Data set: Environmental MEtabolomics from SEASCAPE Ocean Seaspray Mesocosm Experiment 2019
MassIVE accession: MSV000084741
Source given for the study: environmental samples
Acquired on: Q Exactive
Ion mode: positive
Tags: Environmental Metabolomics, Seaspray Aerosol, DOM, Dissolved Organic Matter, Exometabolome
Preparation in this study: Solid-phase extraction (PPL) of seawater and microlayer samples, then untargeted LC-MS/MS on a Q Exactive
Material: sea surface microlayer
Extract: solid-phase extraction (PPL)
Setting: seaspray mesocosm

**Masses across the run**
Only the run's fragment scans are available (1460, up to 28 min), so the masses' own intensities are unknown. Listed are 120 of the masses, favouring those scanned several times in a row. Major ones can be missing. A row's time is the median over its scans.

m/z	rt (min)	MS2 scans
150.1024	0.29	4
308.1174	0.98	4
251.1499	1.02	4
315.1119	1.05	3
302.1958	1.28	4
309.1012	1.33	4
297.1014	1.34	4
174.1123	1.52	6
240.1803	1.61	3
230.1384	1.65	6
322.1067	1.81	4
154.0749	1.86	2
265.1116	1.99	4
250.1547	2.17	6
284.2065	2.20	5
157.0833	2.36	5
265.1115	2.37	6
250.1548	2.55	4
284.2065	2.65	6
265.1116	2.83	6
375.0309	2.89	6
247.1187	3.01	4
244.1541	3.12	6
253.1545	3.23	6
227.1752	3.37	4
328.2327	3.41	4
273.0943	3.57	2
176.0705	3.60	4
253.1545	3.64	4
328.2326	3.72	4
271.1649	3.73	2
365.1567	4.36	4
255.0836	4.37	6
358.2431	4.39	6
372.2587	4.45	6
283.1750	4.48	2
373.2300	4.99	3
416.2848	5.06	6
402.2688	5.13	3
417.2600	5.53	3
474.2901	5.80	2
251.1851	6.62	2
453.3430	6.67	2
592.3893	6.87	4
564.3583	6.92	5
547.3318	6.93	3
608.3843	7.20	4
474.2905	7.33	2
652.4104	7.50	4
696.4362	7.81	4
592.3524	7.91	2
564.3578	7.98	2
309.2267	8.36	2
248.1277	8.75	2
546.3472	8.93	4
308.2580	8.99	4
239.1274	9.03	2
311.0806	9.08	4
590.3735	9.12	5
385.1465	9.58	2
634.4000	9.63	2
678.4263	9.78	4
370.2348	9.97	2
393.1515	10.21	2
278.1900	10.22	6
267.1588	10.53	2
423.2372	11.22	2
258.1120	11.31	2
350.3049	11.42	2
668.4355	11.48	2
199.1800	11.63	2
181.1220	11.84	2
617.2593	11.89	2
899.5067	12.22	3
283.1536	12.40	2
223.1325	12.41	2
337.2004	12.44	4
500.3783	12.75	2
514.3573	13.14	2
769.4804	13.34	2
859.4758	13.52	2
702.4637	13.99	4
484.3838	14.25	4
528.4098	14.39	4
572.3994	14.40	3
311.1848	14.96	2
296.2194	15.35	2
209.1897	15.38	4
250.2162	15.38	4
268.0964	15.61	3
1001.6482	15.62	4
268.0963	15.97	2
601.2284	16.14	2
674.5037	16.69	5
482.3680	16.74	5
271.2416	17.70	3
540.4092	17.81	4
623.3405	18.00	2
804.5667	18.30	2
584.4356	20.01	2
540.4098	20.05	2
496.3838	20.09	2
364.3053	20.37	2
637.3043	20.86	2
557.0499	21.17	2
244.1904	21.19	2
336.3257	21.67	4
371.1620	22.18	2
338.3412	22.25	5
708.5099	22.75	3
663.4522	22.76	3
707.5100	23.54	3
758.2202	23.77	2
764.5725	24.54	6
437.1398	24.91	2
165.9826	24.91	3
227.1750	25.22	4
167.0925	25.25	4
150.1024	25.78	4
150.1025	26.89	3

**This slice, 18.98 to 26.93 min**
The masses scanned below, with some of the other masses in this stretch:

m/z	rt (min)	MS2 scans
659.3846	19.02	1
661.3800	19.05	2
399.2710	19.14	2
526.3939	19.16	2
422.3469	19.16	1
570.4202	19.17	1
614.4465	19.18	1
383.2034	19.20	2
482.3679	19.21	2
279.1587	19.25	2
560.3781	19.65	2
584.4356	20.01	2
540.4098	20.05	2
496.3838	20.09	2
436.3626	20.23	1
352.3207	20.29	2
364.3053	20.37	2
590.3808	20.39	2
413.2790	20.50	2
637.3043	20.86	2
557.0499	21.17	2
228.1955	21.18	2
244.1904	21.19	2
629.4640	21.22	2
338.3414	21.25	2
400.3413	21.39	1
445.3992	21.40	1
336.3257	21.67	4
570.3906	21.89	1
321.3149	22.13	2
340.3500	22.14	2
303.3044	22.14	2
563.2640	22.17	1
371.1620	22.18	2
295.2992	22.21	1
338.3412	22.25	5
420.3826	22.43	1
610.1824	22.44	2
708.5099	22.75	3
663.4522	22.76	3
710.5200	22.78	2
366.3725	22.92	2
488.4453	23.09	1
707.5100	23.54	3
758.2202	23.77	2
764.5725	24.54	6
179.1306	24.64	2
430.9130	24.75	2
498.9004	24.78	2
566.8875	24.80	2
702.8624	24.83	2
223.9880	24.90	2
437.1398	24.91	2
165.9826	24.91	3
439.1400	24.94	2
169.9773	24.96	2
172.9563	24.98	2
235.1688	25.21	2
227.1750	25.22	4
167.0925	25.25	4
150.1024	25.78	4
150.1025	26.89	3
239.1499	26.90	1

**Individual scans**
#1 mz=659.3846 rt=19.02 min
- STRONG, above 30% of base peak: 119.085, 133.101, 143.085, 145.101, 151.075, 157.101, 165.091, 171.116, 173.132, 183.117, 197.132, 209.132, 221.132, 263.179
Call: Small ions: 173.132 C13H17+, 171.116 C13H15+, 165.091 C10H13O2+, 157.101 C12H13+, 145.101 C11H13+, 143.085 C11H11+, 133.101 C10H13+, 119.085 C9H11+. Tentative formulas, best first: C30H59O15+ 0.47; C41H56O5P+ 0.23; C31H55N4O11+ 0.12. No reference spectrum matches.

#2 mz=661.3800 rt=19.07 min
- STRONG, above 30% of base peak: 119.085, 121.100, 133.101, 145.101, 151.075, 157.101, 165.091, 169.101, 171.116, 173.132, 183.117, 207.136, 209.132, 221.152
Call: Small ions: 173.132 C13H17+, 171.116 C13H15+, 169.101 C13H13+, 165.091 C10H13O2+, 157.101 C12H13+, 151.075 C9H11O2+, 145.101 C11H13+, 133.101 C10H13+, 121.100 C9H13+, 119.085 C9H11+. No formula scored well. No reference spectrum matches.

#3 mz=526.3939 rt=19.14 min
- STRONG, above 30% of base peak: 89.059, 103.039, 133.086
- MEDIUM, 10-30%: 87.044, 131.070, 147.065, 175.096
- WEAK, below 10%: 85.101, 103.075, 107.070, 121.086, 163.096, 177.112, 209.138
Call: Ion C26H56NO9+, likely [M+NH4]+ of C26H52O9; structure open. Estimated probability 0.99. Class: Carboxylic acids and derivatives.
Structure candidates for C26H52O9 [M+NH4]+, most likely first: CCCCCCCCCCCCOC(=O)COCCOCCOCCOCCOCCOCCO (in silico), p=12%; not listed, p=88%
Assigned peaks: 209.138 = C9H21O5+; 177.112 = C8H17O4+; 175.096 = C8H15O4+; 163.096 = C7H15O4+; 147.065 = C6H11O4+; 133.086 = C6H13O3+; 131.070 = C6H11O3+; 121.086 = C5H13O3+; 107.070 = C4H11O3+; 103.075 = C5H11O2+; 103.039 = C4H7O3+; 89.059 = C4H9O2+; 87.044 = C4H7O2+

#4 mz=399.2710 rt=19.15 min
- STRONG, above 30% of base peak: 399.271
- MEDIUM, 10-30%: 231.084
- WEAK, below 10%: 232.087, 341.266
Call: Ion C20H40NaO6+, likely [M+Na]+ of C20H40O6; structure open. Estimated probability 0.92. Class: Carboxylic acids and derivatives.
Structure candidates for C20H40O6 [M+Na]+, most likely first: 2-[2-[2-(2-dodecoxyethoxy)ethoxy]ethoxy]acetic acid, CCCCCCCCCCCCOCCOCCOCCOCC(=O)O, p=12%; not listed, p=88%
Assigned peaks: 399.271 = C20H40NaO6+ (precursor); 341.266 = C18H38NaO4+; 231.084 = C8H16NaO6+

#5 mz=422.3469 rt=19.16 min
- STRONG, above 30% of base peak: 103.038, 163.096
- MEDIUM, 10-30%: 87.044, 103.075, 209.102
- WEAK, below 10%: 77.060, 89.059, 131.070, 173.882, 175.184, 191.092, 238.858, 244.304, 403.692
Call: Tentative formulas, best first: C22H48NO6+ 0.78. If right, neutral C22H44O6, [M+NH4]+. Under C22H48NO6+: assigned product ions: 163.096 C7H15O4+, 131.070 C6H11O3+, 103.075 C5H11O2+, 103.038 C4H7O3+, 87.044 C4H7O2+, 77.060 C3H9O2+. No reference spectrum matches.

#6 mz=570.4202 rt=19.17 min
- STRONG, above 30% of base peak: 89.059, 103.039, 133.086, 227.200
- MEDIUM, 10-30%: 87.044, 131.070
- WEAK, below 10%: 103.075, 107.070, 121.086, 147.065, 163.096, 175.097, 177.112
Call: Ion C28H60NO10+, likely [M+NH4]+ of C28H56O10; structure open. Estimated probability 0.92. Class: Carboxylic acids and derivatives. A better scan would help confirm this.
Structure candidates for C28H56O10 [M+NH4]+, most likely first: CCCCCCCCCCCCOC(=O)COCCOCCOCCOCCOCCOCCOCCO (in silico), p=10%; CCCCCCCCCCCCOCCOCCOCCOCCOCCOCCOCCOCC(=O)O, p=5%; not listed, p=85%
Assigned peaks: 227.200 = C14H27O2+; 177.112 = C8H17O4+; 175.097 = C8H15O4+; 163.096 = C7H15O4+; 147.065 = C6H11O4+; 133.086 = C6H13O3+; 131.070 = C6H11O3+; 107.070 = C4H11O3+; 103.075 = C5H11O2+; 103.039 = C4H7O3+; 89.059 = C4H9O2+; 87.044 = C4H7O2+

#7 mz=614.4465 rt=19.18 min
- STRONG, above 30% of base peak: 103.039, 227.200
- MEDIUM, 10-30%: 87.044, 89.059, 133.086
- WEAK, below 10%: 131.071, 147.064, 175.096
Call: [M+NH4]+ of C30H60O11; a weak lead is CCCCCCCCCCCC(=O)OCCOCCOCCOCCOCCOCCOCCOCCOCCO or something close to it. Estimated probability 0.69. Class: Fatty Acyls.
Assigned peaks: 227.200 = C14H27O2+; 175.096 = C8H15O4+; 133.086 = C6H13O3+; 131.071 = C6H11O3+; 103.039 = C4H7O3+; 89.059 = C4H9O2+; 87.044 = C4H7O2+

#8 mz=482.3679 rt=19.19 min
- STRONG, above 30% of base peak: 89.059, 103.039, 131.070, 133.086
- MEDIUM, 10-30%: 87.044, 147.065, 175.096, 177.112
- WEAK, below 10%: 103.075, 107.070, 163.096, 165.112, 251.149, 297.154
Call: Ion C24H52NO8+, likely [M+NH4]+ of C24H48O8; structure open. Estimated probability 0.99.
Assigned peaks: 177.112 = C8H17O4+; 175.096 = C8H15O4+; 165.112 = C7H17O4+; 163.096 = C7H15O4+; 147.065 = C6H11O4+; 133.086 = C6H13O3+; 131.070 = C6H11O3+; 107.070 = C4H11O3+; 103.075 = C5H11O2+; 103.039 = C4H7O3+; 89.059 = C4H9O2+; 87.044 = C4H7O2+

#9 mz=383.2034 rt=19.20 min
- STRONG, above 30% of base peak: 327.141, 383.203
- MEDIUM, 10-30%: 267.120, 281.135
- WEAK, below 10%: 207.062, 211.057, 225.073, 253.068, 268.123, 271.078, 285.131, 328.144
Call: Likely Tributyl citrate, CCCCOC(=O)CC(O)(CC(=O)OCCCC)C(=O)OCCCC (C18H32O7, [M+Na]+). Estimated probability 0.87. Class: Carboxylic acids and derivatives.
Structure candidates for C18H32O7 [M+Na]+, most likely first: Tributyl citrate, CCCCOC(=O)CC(O)(CC(=O)OCCCC)C(=O)OCCCC, p=87%; tris(2-methylpropyl) 2-hydroxypropane-1,2,3-tricarboxylate, CC(C)COC(=O)CC(O)(CC(=O)OCC(C)C)C(=O)OCC(C)C, p=6%; not listed, p=7%
Assigned peaks: 383.203 = C18H32NaO7+ (precursor); 327.141 = C14H24NaO7+; 281.135 = C13H22NaO5+; 271.078 = C10H16NaO7+; 267.120 = C12H20NaO5+; 225.073 = C9H14NaO5+; 211.057 = C8H12NaO5+; 207.062 = C9H12NaO4+

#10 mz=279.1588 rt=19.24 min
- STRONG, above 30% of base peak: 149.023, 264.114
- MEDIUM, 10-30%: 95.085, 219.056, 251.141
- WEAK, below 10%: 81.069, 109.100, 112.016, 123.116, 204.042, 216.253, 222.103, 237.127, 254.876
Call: Ion C16H23O4+, likely [M+H]+ of C16H22O4; structure open. Estimated probability 0.88.
Structure candidates for C16H22O4 [M+H]+, most likely first: Dibutyl phthalate, CCCCOC(=O)c1ccccc1C(=O)OCCCC, p=19%; Diisobutyl phthalate, CC(C)COC(=O)c1ccccc1C(=O)OCC(C)C, p=4%; Octyl hydrogen phthalate, CCCCCCCCOC(=O)c1ccccc1C(=O)O, p=4%; not listed, p=73%
Assigned peaks: 149.023 = C8H5O3+; 123.116 = C9H15+; 109.100 = C8H13+; 95.085 = C7H11+

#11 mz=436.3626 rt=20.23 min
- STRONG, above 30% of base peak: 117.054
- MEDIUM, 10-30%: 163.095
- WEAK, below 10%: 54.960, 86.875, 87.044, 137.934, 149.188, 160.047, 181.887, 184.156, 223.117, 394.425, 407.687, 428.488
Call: Small ions: 117.054 C5H9O3+, 87.044 C4H7O2+. Tentative formulas, best first: C23H50NO6+ 0.38. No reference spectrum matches.

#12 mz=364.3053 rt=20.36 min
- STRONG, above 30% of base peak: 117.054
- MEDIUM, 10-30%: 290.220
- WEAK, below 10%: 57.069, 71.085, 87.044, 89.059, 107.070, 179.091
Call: Ion C19H42NO5+, likely [M+NH4]+ of C19H38O5; structure open. Estimated probability 0.92.
Structure candidates for C19H38O5 [M+NH4]+, most likely first: methyl 2-[2-(2-dodecoxyethoxy)ethoxy]acetate, CCCCCCCCCCCCOCCOCCOCC(=O)OC, p=48%; 3-[2-(2-dodecoxyethoxy)ethoxy]propanoic acid, CCCCCCCCCCCCOCCOCCOCCC(=O)O, p=7%; not listed, p=45%
Assigned peaks: 179.091 = C7H15O5+; 117.054 = C5H9O3+; 107.070 = C4H11O3+; 87.044 = C4H7O2+

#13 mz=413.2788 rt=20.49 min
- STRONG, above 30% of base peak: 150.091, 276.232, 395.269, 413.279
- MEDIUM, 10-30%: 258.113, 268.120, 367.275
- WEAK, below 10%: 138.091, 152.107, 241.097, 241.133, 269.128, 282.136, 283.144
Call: Ion C25H37N2O3+, likely [M+H]+ of C25H36N2O3; structure open. Estimated probability 0.87.
Assigned peaks: 413.279 = C25H37N2O3+ (precursor); 395.269 = C25H35N2O2+; 283.144 = C17H19N2O2+; 282.136 = C17H18N2O2+•; 276.232 = C18H30NO+; 269.128 = C16H17N2O2+; 268.120 = C16H16N2O2+•; 258.113 = C15H16NO3+; 241.133 = C15H17N2O+; 241.097 = C14H13N2O2+; 152.107 = C9H14NO+; 150.091 = C9H12NO+; 138.091 = C8H12NO+

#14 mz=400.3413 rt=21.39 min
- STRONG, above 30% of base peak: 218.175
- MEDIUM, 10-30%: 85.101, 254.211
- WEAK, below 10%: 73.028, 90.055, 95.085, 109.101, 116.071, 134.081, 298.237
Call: Composition C23H46NO4+; not identified further. Estimated probability 1.00. Class: Carboxylic acids and derivatives.
Assigned peaks: 298.237 = C17H32NO3+; 254.211 = C15H28NO2+; 218.175 = C11H24NO3+; 134.081 = C5H12NO3+; 95.085 = C7H11+; 85.101 = C6H13+; 73.028 = C3H5O2+

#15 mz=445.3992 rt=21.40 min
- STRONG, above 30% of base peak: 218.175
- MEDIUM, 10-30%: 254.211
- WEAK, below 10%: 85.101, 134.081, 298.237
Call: Tentative formulas, best first: C25H53N2O4+ 0.56. Under C25H53N2O4+: assigned ions: 218.175 C11H24NO3+, 85.101 C6H13+. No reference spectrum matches.

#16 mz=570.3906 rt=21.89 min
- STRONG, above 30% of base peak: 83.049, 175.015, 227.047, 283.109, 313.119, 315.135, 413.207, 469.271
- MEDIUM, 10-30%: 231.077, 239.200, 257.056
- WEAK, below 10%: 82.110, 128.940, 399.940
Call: Tentative formulas, best first: C31H57NO6P+ 0.64. If right, neutral C31H56NO6P, [M+H]+. Under C31H57NO6P+: fragments: 469.271 C25H42O6P+, 413.207 C21H34O6P+, 315.135 C15H24O5P+, 313.119 C15H22O5P+, 283.109 C14H20O4P+, 239.200 C15H27O2+, 231.077 C10H16O4P+, 227.047 C10H12O4P+, 175.015 C6H8O4P+, 83.049 C5H7O+. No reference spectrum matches.

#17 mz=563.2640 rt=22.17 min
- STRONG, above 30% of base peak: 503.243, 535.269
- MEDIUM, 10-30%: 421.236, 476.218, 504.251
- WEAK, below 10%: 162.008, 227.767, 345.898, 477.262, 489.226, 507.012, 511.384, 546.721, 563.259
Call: Ion formula probably C34H35N4O4+. Estimated probability 0.82. Class: Tetrapyrroles and derivatives.
Structure candidates for C34H34N4O4 [M+H]+, most likely first: C=CC1=C(C)c2cc3[nH]c(cc4nc(cc5[nH]c(cc1n2)c(C)c5CCC(=O)O)C(CCOC=O)=C4C)c(C)c3C=C, p=20%; not listed, p=80%
Assigned peaks: 563.259 = C34H35N4O4+ (precursor); 535.269 = C33H35N4O3+; 503.243 = C32H31N4O2+; 489.226 = C31H29N4O2+; 477.262 = C31H33N4O+

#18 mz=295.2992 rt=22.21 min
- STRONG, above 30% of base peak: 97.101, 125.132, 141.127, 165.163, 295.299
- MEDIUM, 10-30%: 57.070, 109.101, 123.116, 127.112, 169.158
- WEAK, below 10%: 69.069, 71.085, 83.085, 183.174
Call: Composition C20H39O+; not identified further. Estimated probability 0.92.
Assigned peaks: 295.299 = C20H39O+ (precursor); 183.174 = C12H23O+; 169.158 = C11H21O+; 165.163 = C12H21+; 141.127 = C9H17O+; 127.112 = C8H15O+; 125.132 = C9H17+; 123.116 = C9H15+; 109.101 = C8H13+; 97.101 = C7H13+; 83.085 = C6H11+; 71.085 = C5H11+; 69.069 = C5H9+; 57.070 = C4H9+

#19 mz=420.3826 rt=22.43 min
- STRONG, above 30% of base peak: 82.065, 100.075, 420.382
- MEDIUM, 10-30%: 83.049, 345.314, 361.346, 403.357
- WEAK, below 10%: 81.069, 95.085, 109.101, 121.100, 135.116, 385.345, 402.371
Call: Composition C27H50NO2+; not identified further. Estimated probability 0.94.
Assigned peaks: 420.382 = C27H50NO2+ (precursor); 403.357 = C27H47O2+; 402.371 = C27H48NO+; 385.345 = C27H45O+; 361.346 = C25H45O+; 345.314 = C24H41O+; 135.116 = C10H15+; 121.100 = C9H13+; 109.101 = C8H13+; 100.075 = C5H10NO+; 95.085 = C7H11+; 83.049 = C5H7O+; 82.065 = C5H8N+; 81.069 = C6H9+

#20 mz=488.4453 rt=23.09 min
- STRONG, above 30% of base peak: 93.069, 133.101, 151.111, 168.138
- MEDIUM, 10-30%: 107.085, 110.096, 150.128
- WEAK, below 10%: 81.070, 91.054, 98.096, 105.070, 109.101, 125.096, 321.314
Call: Composition C32H58NO2+; not identified further. Estimated probability 0.93.
Assigned peaks: 321.314 = C22H41O+; 168.138 = C10H18NO+; 151.111 = C10H15O+; 150.128 = C10H16N+; 133.101 = C10H13+; 125.096 = C8H13O+; 110.096 = C7H12N+; 109.101 = C8H13+; 107.085 = C8H11+; 105.070 = C8H9+; 98.096 = C6H12N+; 93.069 = C7H9+; 91.054 = C7H7+; 81.070 = C6H9+

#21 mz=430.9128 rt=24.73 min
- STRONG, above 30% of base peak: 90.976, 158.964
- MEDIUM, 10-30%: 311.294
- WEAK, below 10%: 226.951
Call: Reads as salt cluster ion. Estimated probability 0.84.

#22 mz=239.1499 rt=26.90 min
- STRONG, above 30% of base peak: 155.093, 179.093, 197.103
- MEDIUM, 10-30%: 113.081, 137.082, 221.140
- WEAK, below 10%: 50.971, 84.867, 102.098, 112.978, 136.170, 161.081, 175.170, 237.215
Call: Composition C11H19N4O2+; not identified further. Estimated probability 0.94. Class: Organonitrogen compounds.
Assigned peaks: 197.103 = C8H13N4O2+; 179.093 = C8H11N4O+; 161.081 = C8H9N4+; 155.093 = C6H11N4O+; 137.082 = C6H9N4+; 113.081 = C4H9N4+

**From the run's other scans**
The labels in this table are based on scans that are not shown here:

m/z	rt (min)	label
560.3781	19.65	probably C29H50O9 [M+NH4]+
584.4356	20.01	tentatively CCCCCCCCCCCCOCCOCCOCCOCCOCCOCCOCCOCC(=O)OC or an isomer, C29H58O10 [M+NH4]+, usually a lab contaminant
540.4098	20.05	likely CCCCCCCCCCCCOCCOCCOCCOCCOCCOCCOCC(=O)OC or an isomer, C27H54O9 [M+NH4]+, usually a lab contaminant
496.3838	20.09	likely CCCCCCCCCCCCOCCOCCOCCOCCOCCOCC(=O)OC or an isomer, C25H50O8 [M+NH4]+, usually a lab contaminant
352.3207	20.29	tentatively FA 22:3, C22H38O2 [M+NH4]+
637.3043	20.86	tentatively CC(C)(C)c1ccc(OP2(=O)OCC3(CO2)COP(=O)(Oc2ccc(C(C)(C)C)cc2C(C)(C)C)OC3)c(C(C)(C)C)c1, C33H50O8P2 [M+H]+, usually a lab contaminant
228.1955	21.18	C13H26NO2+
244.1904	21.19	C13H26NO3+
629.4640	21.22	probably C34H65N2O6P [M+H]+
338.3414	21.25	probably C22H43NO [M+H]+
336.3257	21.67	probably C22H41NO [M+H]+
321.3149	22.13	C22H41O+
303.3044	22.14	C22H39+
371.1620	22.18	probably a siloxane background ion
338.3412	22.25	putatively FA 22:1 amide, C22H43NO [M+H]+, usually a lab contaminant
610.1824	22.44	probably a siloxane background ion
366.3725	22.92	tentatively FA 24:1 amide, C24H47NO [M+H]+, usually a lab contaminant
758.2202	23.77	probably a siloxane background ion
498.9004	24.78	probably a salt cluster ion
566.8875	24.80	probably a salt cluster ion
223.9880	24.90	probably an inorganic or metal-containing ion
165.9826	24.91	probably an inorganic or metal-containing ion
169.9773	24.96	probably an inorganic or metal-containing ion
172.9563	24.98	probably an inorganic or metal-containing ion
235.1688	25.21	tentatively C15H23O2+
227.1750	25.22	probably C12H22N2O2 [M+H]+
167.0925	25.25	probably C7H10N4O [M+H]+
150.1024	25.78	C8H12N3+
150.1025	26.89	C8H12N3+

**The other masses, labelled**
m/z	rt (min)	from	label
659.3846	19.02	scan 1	no label
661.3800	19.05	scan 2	no label
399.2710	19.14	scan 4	probably C20H40O6 [M+Na]+
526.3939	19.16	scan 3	probably C26H52O9 [M+NH4]+
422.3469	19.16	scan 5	no label
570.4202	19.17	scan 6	probably C28H56O10 [M+NH4]+
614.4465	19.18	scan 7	tentatively CCCCCCCCCCCC(=O)OCCOCCOCCOCCOCCOCCOCCOCCOCCO or an isomer, C30H60O11 [M+NH4]+, usually a lab contaminant
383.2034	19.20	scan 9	likely Tributyl citrate, C18H32O7 [M+Na]+, usually a lab contaminant
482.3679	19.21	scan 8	probably C24H48O8 [M+NH4]+
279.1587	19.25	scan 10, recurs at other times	probably C16H22O4 [M+H]+ (perhaps background, or a peak's tail)
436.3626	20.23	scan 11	no label
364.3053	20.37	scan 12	probably C19H38O5 [M+NH4]+
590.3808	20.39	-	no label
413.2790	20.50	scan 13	probably C25H36N2O3 [M+H]+
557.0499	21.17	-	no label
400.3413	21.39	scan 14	C23H46NO4+
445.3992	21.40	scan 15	no label
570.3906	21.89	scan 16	no label
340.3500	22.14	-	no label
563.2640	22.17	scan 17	tentatively C34H35N4O4+
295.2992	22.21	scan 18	C20H39O+
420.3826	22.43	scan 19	C27H50NO2+
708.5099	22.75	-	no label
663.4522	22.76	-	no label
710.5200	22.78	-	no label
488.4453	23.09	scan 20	C32H58NO2+
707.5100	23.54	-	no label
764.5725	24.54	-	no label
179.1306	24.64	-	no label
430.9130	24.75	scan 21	probably a salt cluster ion
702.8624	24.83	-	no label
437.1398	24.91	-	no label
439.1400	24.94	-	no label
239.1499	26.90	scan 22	C11H19N4O2+